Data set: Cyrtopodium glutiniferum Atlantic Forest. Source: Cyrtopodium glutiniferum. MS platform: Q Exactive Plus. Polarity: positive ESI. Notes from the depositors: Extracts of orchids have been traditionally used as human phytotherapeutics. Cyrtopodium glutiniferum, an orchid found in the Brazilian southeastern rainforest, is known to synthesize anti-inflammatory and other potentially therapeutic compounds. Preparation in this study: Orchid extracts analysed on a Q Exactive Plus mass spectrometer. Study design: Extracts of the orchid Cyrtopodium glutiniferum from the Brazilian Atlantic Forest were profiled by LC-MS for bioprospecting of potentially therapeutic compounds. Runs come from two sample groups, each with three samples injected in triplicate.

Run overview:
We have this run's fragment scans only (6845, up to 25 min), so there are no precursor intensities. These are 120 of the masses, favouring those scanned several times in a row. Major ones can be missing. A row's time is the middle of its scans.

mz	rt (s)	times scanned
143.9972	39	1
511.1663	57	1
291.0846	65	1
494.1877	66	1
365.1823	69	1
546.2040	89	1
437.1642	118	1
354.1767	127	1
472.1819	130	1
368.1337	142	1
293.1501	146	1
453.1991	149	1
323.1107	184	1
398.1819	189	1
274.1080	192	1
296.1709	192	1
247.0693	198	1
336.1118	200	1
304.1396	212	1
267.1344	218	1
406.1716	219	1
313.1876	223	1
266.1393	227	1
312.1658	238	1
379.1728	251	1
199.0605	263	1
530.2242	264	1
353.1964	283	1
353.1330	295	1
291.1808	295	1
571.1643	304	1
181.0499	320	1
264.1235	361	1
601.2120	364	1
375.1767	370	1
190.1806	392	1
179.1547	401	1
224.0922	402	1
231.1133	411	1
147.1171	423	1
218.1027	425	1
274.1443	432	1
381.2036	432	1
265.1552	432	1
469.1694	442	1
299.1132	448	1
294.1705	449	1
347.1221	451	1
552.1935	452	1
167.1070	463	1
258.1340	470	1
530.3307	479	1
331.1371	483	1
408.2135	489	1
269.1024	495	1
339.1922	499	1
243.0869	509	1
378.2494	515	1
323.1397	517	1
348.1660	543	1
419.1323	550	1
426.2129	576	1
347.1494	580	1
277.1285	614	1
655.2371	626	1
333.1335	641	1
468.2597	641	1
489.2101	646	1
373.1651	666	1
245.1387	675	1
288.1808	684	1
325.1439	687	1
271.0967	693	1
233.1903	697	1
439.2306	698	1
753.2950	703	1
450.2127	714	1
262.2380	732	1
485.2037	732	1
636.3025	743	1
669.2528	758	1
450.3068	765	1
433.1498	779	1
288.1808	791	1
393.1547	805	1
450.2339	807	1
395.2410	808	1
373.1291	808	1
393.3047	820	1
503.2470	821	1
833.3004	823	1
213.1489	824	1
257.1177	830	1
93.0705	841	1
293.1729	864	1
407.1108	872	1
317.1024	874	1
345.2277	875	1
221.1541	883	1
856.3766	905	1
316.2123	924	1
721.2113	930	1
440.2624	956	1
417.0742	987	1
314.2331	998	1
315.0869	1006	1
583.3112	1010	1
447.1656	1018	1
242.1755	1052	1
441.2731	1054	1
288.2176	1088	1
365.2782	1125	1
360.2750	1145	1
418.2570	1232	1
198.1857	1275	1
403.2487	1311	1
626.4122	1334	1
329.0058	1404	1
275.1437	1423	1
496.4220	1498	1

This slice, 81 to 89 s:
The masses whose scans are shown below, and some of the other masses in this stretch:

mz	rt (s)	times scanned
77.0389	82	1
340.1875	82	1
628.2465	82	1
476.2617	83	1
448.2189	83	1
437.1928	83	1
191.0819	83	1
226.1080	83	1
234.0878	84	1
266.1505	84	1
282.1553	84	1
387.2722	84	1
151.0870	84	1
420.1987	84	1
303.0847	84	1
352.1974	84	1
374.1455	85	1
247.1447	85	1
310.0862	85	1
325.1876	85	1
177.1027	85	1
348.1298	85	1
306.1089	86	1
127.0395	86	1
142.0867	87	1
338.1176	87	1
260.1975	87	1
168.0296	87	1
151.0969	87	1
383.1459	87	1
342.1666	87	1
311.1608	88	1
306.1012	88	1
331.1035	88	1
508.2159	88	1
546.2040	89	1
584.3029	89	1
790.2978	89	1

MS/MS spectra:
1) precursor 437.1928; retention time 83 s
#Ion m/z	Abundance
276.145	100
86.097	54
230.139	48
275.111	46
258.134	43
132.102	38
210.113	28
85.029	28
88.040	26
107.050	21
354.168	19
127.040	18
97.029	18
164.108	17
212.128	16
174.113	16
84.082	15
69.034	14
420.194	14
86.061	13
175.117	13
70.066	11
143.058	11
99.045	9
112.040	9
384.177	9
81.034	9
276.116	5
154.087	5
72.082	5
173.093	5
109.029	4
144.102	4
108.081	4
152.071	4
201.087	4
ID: Fragments with one fitting formula: 174.113 C8H16NO3+, 164.108 C10H14NO+, 132.102 C6H14NO2+, 127.040 C6H7O3+, 112.040 C5H6NO2+, 107.050 C7H7O+, 99.045 C5H7O2+, 97.029 C5H5O2+, 88.040 C3H6NO2+, 86.097 C5H12N+, 86.061 C4H8NO+, 85.029 C4H5O2+, 84.082 C5H10N+, 81.034 C5H5O+, 70.066 C4H8N+, 69.034 C4H5O+. Formula: undetermined. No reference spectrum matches.

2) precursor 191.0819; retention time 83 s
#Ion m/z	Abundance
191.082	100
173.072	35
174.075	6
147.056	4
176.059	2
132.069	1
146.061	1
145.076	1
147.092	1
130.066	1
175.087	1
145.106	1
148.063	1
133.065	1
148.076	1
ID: The ion is C10H11N2O2+.
Assigned peaks: m/z 147.056 C8H7N2O+ (loss of C2H4O); m/z 173.072 C10H9N2O+ (loss of H2O); m/z 191.082 C10H11N2O2+ (precursor)

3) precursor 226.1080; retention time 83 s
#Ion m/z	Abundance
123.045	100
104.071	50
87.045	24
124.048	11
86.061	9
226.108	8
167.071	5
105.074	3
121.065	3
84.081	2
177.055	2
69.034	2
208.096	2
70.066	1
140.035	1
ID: The ion is C11H16NO4+.
Assigned peaks: m/z 86.061 C4H8NO+; m/z 87.045 C4H7O2+; m/z 104.071 C4H10NO2+; m/z 123.045 C7H7O2+; m/z 167.071 C9H11O3+ (loss of C2H5NO); m/z 226.108 C11H16NO4+ (precursor)

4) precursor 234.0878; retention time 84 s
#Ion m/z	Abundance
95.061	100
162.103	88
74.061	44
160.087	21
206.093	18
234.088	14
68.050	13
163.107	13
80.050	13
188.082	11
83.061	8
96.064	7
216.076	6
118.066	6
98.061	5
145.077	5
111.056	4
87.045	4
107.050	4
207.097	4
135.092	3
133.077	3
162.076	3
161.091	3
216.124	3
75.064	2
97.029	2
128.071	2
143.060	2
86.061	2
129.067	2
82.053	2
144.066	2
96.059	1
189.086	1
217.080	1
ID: C11H12N3O3+; most likely C11H11N3O3 as [M+H]+. No structure assigned.
Assigned peaks: m/z 68.050 C4H6N+; m/z 74.061 C3H8NO+; m/z 80.050 C5H6N+; m/z 83.061 C4H7N2+; m/z 95.061 C5H7N2+; m/z 98.061 C5H8NO+; m/z 111.056 C5H7N2O+; m/z 118.066 C8H8N+; m/z 145.077 C9H9N2+ (loss of C2H3NO3); m/z 160.087 C9H10N3+ (loss of C2H2O3); m/z 162.103 C9H12N3+ (loss of C2O3); m/z 188.082 C10H10N3O+ (loss of CH2O2); m/z 206.093 C10H12N3O2+ (loss of CO); m/z 234.088 C11H12N3O3+ (precursor)
Structure candidates for C11H11N3O3 [M+H]+, most likely first: O=Cc1cccn1C(Cc1cnc[nH]1)C(=O)O (in silico) (0.13); none of these (0.87)

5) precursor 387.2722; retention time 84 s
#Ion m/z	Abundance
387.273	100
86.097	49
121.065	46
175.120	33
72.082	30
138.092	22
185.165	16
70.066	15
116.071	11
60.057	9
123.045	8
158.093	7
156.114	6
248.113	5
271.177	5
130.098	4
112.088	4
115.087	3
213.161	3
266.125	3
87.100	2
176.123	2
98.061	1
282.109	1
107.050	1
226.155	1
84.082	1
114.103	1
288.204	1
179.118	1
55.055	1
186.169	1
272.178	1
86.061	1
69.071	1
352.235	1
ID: C17H35N6O4+; most likely C17H34N6O4 as [M+H]+. No structure assigned. Likely class: Polypeptides.
Assigned peaks: m/z 70.066 C4H8N+; m/z 72.082 C4H10N+; m/z 86.097 C5H12N+; m/z 112.088 C5H10N3+; m/z 115.087 C5H11N2O+; m/z 116.071 C5H10NO2+; m/z 121.065 C8H9O+; m/z 123.045 C7H7O2+; m/z 130.098 C5H12N3O+; m/z 138.092 C8H12NO+; m/z 156.114 C7H14N3O+; m/z 158.093 C6H12N3O2+; m/z 175.120 C6H15N4O2+; m/z 185.165 C10H21N2O+; m/z 213.161 C11H21N2O2+; m/z 271.177 C12H23N4O3+; m/z 387.273 C17H35N6O4+ (precursor)

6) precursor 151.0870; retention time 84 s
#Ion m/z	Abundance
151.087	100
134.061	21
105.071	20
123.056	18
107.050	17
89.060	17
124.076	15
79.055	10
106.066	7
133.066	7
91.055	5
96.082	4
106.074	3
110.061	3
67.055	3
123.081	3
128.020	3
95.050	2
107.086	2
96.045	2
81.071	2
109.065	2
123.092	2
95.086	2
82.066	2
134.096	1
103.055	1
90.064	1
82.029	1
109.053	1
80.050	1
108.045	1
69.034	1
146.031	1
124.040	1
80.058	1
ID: The ion is C8H11N2O+.
Assigned peaks: m/z 67.055 C5H7+ (loss of C3H4N2O); m/z 79.055 C6H7+ (loss of C2H4N2O); m/z 81.071 C6H9+ (loss of C2H2N2O); m/z 82.066 C5H8N+ (loss of C3H3NO); m/z 91.055 C7H7+ (loss of CH4N2O); m/z 95.050 C6H7O+ (loss of C2H4N2); m/z 95.086 C7H11+ (loss of CN2O); m/z 96.045 C5H6NO+ (loss of C3H5N); m/z 96.082 C6H10N+ (loss of C2HNO); m/z 106.066 C7H8N+ (loss of CH3NO); m/z 107.050 C7H7O+ (loss of CH4N2); m/z 109.065 C7H9O+ (loss of CH2N2); m/z 110.061 C6H8NO+ (loss of C2H3N); m/z 123.056 C6H7N2O+ (loss of C2H4); m/z 123.092 C7H11N2+ (loss of CO); m/z 124.076 C7H10NO+ (loss of HCN); m/z 134.061 C8H8NO+ (loss of NH3); m/z 151.087 C8H11N2O+ (precursor)

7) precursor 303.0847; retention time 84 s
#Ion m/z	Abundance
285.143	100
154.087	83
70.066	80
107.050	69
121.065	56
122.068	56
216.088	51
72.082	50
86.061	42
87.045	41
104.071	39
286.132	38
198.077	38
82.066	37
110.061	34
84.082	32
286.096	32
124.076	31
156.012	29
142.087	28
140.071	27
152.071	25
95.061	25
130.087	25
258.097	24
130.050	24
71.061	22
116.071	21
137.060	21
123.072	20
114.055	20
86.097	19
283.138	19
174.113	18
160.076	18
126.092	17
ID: Fragments with one fitting formula: 154.087 C8H12NO2+, 152.071 C8H10NO2+, 142.087 C7H12NO2+, 140.071 C7H10NO2+, 130.087 C6H12NO2+, 126.092 C7H12NO+, 124.076 C7H10NO+, 121.065 C8H9O+, 116.071 C5H10NO2+, 114.055 C5H8NO2+, 110.061 C6H8NO+, 107.050 C7H7O+, 104.071 C4H10NO2+, 95.061 C5H7N2+, 87.045 C4H7O2+, 86.097 C5H12N+, 86.061 C4H8NO+, 84.082 C5H10N+, 82.066 C5H8N+, 71.061 C3H7N2+, 70.066 C4H8N+. Formula: undetermined. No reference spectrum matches.

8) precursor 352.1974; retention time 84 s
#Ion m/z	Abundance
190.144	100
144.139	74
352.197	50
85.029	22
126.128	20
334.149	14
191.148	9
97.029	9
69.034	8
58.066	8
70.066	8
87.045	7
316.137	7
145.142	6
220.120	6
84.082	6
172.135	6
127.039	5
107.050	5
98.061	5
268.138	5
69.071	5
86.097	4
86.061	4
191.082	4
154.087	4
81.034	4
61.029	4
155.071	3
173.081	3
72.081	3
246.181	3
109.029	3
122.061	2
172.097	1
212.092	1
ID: C15H30NO8+; most likely C15H29NO8 as [M+H]+. No structure assigned.
Assigned peaks: m/z 58.066 C3H8N+; m/z 69.034 C4H5O+; m/z 69.071 C5H9+; m/z 70.066 C4H8N+; m/z 84.082 C5H10N+; m/z 85.029 C4H5O2+; m/z 86.061 C4H8NO+; m/z 86.097 C5H12N+; m/z 87.045 C4H7O2+; m/z 97.029 C5H5O2+; m/z 98.061 C5H8NO+; m/z 107.050 C7H7O+; m/z 126.128 C8H16N+; m/z 127.039 C6H7O3+; m/z 144.139 C8H18NO+; m/z 172.135 C9H18NO2+; m/z 190.144 C9H20NO3+; m/z 220.120 C9H18NO5+; m/z 352.197 C15H30NO8+ (precursor)

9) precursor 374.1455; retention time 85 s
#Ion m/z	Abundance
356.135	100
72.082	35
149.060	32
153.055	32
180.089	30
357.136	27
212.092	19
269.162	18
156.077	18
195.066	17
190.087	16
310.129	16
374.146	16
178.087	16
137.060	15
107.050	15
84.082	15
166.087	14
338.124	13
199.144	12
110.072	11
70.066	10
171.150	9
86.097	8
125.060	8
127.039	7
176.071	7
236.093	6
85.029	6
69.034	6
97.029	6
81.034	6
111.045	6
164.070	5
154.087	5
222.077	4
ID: C16H24NO9+; most likely C16H23NO9 as [M+H]+. No structure assigned.
Assigned peaks: m/z 69.034 C4H5O+; m/z 70.066 C4H8N+; m/z 72.082 C4H10N+; m/z 81.034 C5H5O+; m/z 84.082 C5H10N+; m/z 85.029 C4H5O2+; m/z 86.097 C5H12N+; m/z 97.029 C5H5O2+; m/z 107.050 C7H7O+; m/z 111.045 C6H7O2+; m/z 125.060 C7H9O2+; m/z 127.039 C6H7O3+; m/z 137.060 C8H9O2+; m/z 149.060 C9H9O2+; m/z 153.055 C8H9O3+; m/z 154.087 C8H12NO2+; m/z 164.070 C9H10NO2+; m/z 166.087 C9H12NO2+; m/z 176.071 C10H10NO2+; m/z 178.087 C10H12NO2+; m/z 180.089 C6H14NO5+; m/z 190.087 C11H12NO2+; m/z 195.066 C10H11O4+; m/z 212.092 C10H14NO4+; m/z 222.077 C11H12NO4+; m/z 236.093 C12H14NO4+; m/z 310.129 C15H20NO6+ (loss of CH2O2 + H2O); m/z 356.135 C16H22NO8+ (loss of H2O); m/z 374.146 C16H24NO9+ (precursor)

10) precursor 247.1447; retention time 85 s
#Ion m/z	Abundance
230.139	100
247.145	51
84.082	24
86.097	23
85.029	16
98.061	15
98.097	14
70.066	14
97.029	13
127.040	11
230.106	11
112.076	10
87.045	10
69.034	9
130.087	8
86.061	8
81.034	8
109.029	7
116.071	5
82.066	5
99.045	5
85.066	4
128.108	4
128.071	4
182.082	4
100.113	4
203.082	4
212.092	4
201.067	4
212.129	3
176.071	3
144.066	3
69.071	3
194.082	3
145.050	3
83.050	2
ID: The ion is C14H19N2O2+. A better scan would help confirm this.
Assigned peaks: m/z 69.034 C4H5O+; m/z 70.066 C4H8N+; m/z 81.034 C5H5O+; m/z 82.066 C5H8N+; m/z 84.082 C5H10N+; m/z 85.029 C4H5O2+; m/z 85.066 C5H9O+; m/z 86.061 C4H8NO+; m/z 86.097 C5H12N+; m/z 87.045 C4H7O2+; m/z 97.029 C5H5O2+; m/z 98.061 C5H8NO+; m/z 98.097 C6H12N+; m/z 99.045 C5H7O2+; m/z 109.029 C6H5O2+; m/z 112.076 C6H10NO+; m/z 116.071 C5H10NO2+; m/z 128.071 C6H10NO2+; m/z 128.108 C7H14NO+; m/z 130.087 C6H12NO2+; m/z 247.145 C14H19N2O2+ (precursor)

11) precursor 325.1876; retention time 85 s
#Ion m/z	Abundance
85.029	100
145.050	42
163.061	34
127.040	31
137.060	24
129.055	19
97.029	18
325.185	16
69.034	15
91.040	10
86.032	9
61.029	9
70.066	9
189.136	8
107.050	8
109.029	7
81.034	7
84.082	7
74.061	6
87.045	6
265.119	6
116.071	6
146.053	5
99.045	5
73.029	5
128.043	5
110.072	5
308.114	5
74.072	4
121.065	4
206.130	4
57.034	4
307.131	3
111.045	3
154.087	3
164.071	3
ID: Fragments with one fitting formula: 116.071 C5H10NO2+, 110.072 C5H8N3+, 109.029 C6H5O2+, 107.050 C7H7O+, 99.045 C5H7O2+, 97.029 C5H5O2+, 91.040 C3H7O3+, 87.045 C4H7O2+, 85.029 C4H5O2+, 84.082 C5H10N+, 81.034 C5H5O+, 74.061 C3H8NO+, 73.029 C3H5O2+, 70.066 C4H8N+, 69.034 C4H5O+. Formula: undetermined. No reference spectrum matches.

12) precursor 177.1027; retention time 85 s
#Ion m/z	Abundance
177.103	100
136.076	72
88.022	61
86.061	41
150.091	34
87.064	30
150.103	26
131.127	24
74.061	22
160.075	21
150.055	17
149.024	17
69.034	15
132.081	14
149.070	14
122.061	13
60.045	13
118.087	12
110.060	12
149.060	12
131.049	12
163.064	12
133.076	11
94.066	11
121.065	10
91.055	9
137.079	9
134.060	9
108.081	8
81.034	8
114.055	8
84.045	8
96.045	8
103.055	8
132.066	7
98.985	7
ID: Best ion formula, uncertain: C10H13N2O+.
Assigned peaks: m/z 60.045 C2H6NO+; m/z 69.034 C4H5O+; m/z 74.061 C3H8NO+; m/z 81.034 C5H5O+ (loss of C5H8N2); m/z 84.045 C4H6NO+ (loss of C6H7N); m/z 86.061 C4H8NO+ (loss of C6H5N); m/z 91.055 C7H7+ (loss of C3H6N2O); m/z 94.066 C6H8N+ (loss of C4H5NO); m/z 96.045 C5H6NO+ (loss of C5H7N); m/z 103.055 C8H7+ (loss of C2H6N2O); m/z 108.081 C7H10N+ (loss of C3H3NO); m/z 110.060 C6H8NO+ (loss of C4H5N); m/z 121.065 C8H9O+ (loss of C2H4N2); m/z 122.061 C7H8NO+ (loss of C3H5N); m/z 131.049 C9H7O+ (loss of CH6N2); m/z 132.081 C9H10N+ (loss of CH3NO); m/z 133.076 C8H9N2+ (loss of C2H4O); m/z 134.060 C8H8NO+ (loss of C2H5N); m/z 136.076 C8H10NO+ (loss of C2H3N); m/z 150.091 C9H12NO+ (loss of HCN); m/z 177.103 C10H13N2O+ (precursor)

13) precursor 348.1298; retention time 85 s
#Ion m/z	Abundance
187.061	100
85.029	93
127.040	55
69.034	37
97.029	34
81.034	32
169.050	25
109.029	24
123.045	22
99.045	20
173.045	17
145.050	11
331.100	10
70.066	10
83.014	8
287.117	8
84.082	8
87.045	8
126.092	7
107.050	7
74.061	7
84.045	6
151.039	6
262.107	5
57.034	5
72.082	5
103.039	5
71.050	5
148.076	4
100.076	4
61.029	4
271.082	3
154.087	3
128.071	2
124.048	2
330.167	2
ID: The ion is C14H22NO9+.
Assigned peaks: m/z 57.034 C3H5O+; m/z 61.029 C2H5O2+; m/z 69.034 C4H5O+; m/z 71.050 C4H7O+; m/z 81.034 C5H5O+; m/z 83.014 C4H3O2+; m/z 85.029 C4H5O2+; m/z 87.045 C4H7O2+; m/z 97.029 C5H5O2+; m/z 99.045 C5H7O2+; m/z 103.039 C4H7O3+; m/z 107.050 C7H7O+; m/z 109.029 C6H5O2+; m/z 123.045 C7H7O2+; m/z 127.040 C6H7O3+; m/z 145.050 C6H9O4+; m/z 151.039 C8H7O3+; m/z 169.050 C8H9O4+; m/z 173.045 C7H9O5+; m/z 187.061 C8H11O5+

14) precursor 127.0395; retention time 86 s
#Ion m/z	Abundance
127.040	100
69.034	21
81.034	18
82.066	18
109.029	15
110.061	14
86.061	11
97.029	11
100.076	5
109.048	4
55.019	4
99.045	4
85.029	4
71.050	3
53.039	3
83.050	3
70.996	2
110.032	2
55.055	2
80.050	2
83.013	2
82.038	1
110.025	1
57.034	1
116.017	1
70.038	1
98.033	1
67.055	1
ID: The ion is C6H7O3+. Possibly formed in the source.
Assigned peaks: m/z 53.039 C4H5+ (loss of C2H2O3); m/z 55.019 C3H3O+ (loss of C3H4O2); m/z 55.055 C4H7+ (loss of C2O3); m/z 69.034 C4H5O+ (loss of C2H2O2); m/z 71.050 C4H7O+ (loss of C2O2); m/z 81.034 C5H5O+ (loss of CH2O2); m/z 83.013 C4H3O2+ (loss of C2H4O); m/z 83.050 C5H7O+ (loss of CO2); m/z 85.029 C4H5O2+ (loss of C2H2O); m/z 97.029 C5H5O2+ (loss of CH2O); m/z 99.045 C5H7O2+ (loss of CO); m/z 109.029 C6H5O2+ (loss of H2O); m/z 127.040 C6H7O3+ (precursor)

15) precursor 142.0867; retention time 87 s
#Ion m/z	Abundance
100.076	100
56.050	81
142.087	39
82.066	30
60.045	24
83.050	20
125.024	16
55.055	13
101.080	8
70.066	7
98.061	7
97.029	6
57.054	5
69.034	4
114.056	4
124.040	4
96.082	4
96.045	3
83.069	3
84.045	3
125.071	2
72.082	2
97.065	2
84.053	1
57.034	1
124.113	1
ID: The ion is C7H12NO2+.
Assigned peaks: m/z 55.055 C4H7+ (loss of C3H5NO2); m/z 56.050 C3H6N+ (loss of C4H6O2); m/z 60.045 C2H6NO+ (loss of C5H6O); m/z 69.034 C4H5O+ (loss of C3H7NO); m/z 70.066 C4H8N+ (loss of C3H4O2); m/z 82.066 C5H8N+ (loss of C2H4O2); m/z 83.050 C5H7O+ (loss of C2H5NO); m/z 97.029 C5H5O2+ (loss of C2H7N); m/z 98.061 C5H8NO+ (loss of C2H4O); m/z 100.076 C5H10NO+ (loss of C2H2O); m/z 142.087 C7H12NO2+ (precursor)

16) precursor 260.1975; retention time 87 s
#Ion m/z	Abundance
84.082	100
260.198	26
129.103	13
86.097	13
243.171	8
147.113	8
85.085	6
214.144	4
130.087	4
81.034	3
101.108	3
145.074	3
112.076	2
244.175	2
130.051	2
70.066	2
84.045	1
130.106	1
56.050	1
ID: [M+H]+, C12H25N3O3, CC(C)CC(NC(=O)C(N)CCCCN)C(=O)O, H-Lys-Leu-OH [level 2] Alternative with the same formula: Lysyl-Isoleucine (CCC(C)C(NC(=O)C(N)CCCCN)C(=O)O). Belongs to Organic acids and derivatives / Carboxylic acids and derivatives.
Assigned peaks: m/z 56.050 C3H6N+; m/z 84.082 C5H10N+; m/z 86.097 C5H12N+; m/z 101.108 C5H13N2+; m/z 129.103 C6H13N2O+; m/z 130.051 C5H8NO3+; m/z 130.087 C6H12NO2+; m/z 147.113 C6H15N2O2+; m/z 243.171 C12H23N2O3+ (loss of NH3); m/z 260.198 C12H26N3O3+ (precursor)

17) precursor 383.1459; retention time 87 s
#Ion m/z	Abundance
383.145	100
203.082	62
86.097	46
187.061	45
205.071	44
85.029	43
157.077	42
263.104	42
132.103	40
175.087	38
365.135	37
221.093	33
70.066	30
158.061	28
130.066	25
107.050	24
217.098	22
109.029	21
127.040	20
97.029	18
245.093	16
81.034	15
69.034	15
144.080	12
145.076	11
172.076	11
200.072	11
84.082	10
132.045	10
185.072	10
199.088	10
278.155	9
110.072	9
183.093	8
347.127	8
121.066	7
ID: Best ion formula, uncertain: C17H23N2O8+.
Assigned peaks: m/z 69.034 C4H5O+; m/z 70.066 C4H8N+; m/z 81.034 C5H5O+; m/z 84.082 C5H10N+; m/z 85.029 C4H5O2+; m/z 86.097 C5H12N+; m/z 97.029 C5H5O2+; m/z 107.050 C7H7O+; m/z 109.029 C6H5O2+; m/z 121.066 C8H9O+; m/z 127.040 C6H7O3+; m/z 130.066 C9H8N+; m/z 132.045 C8H6NO+; m/z 132.103 C6H14NO2+; m/z 145.076 C9H9N2+; m/z 157.077 C10H9N2+; m/z 158.061 C10H8NO+; m/z 172.076 C11H10NO+; m/z 175.087 C10H11N2O+; m/z 183.093 C12H11N2+; m/z 185.072 C11H9N2O+; m/z 187.061 C8H11O5+; m/z 199.088 C12H11N2O+; m/z 200.072 C12H10NO2+; m/z 203.082 C11H11N2O2+; m/z 205.071 C8H13O6+; m/z 217.098 C12H13N2O2+; m/z 221.093 C11H13N2O3+; m/z 245.093 C13H13N2O3+; m/z 263.104 C13H15N2O4+; m/z 383.145 C17H23N2O8+ (precursor)

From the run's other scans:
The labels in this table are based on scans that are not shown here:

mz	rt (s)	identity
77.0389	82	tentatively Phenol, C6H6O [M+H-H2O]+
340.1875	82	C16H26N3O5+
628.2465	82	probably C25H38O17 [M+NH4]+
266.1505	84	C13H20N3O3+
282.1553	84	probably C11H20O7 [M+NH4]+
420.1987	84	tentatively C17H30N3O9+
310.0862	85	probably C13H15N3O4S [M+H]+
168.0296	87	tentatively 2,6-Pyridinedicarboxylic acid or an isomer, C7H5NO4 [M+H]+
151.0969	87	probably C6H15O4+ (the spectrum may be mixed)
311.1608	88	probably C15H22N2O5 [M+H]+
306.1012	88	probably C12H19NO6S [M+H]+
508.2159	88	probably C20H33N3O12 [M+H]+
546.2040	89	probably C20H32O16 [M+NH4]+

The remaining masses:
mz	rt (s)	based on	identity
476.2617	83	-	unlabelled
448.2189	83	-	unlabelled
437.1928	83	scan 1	unlabelled
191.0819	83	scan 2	C10H11N2O2+
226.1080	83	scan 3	C11H16NO4+
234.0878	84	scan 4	probably C11H11N3O3 [M+H]+
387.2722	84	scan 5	probably C17H34N6O4 [M+H]+
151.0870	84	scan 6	C8H11N2O+
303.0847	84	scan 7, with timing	probably [M+K]+ of the molecule that gives 282.1553 (C11H20O7)
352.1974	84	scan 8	probably C15H29NO8 [M+H]+
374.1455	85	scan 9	probably C16H23NO9 [M+H]+
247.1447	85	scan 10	probably C14H19N2O2+
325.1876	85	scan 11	unlabelled
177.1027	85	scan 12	tentatively C10H13N2O+
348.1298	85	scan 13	C14H22NO9+
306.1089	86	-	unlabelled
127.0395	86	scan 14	C6H7O3+
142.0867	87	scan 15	C7H12NO2+
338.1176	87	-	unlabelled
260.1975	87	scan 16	putatively H-Lys-Leu-OH or an isomer, C12H25N3O3 [M+H]+
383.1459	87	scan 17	tentatively C17H23N2O8+
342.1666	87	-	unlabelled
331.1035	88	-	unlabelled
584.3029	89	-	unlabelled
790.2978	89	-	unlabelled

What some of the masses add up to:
- At 84 s, 2 masses probably come from one molecule, C11H20O7: 282.1553 [M+NH4]+ and 303.0847 [M+K]+.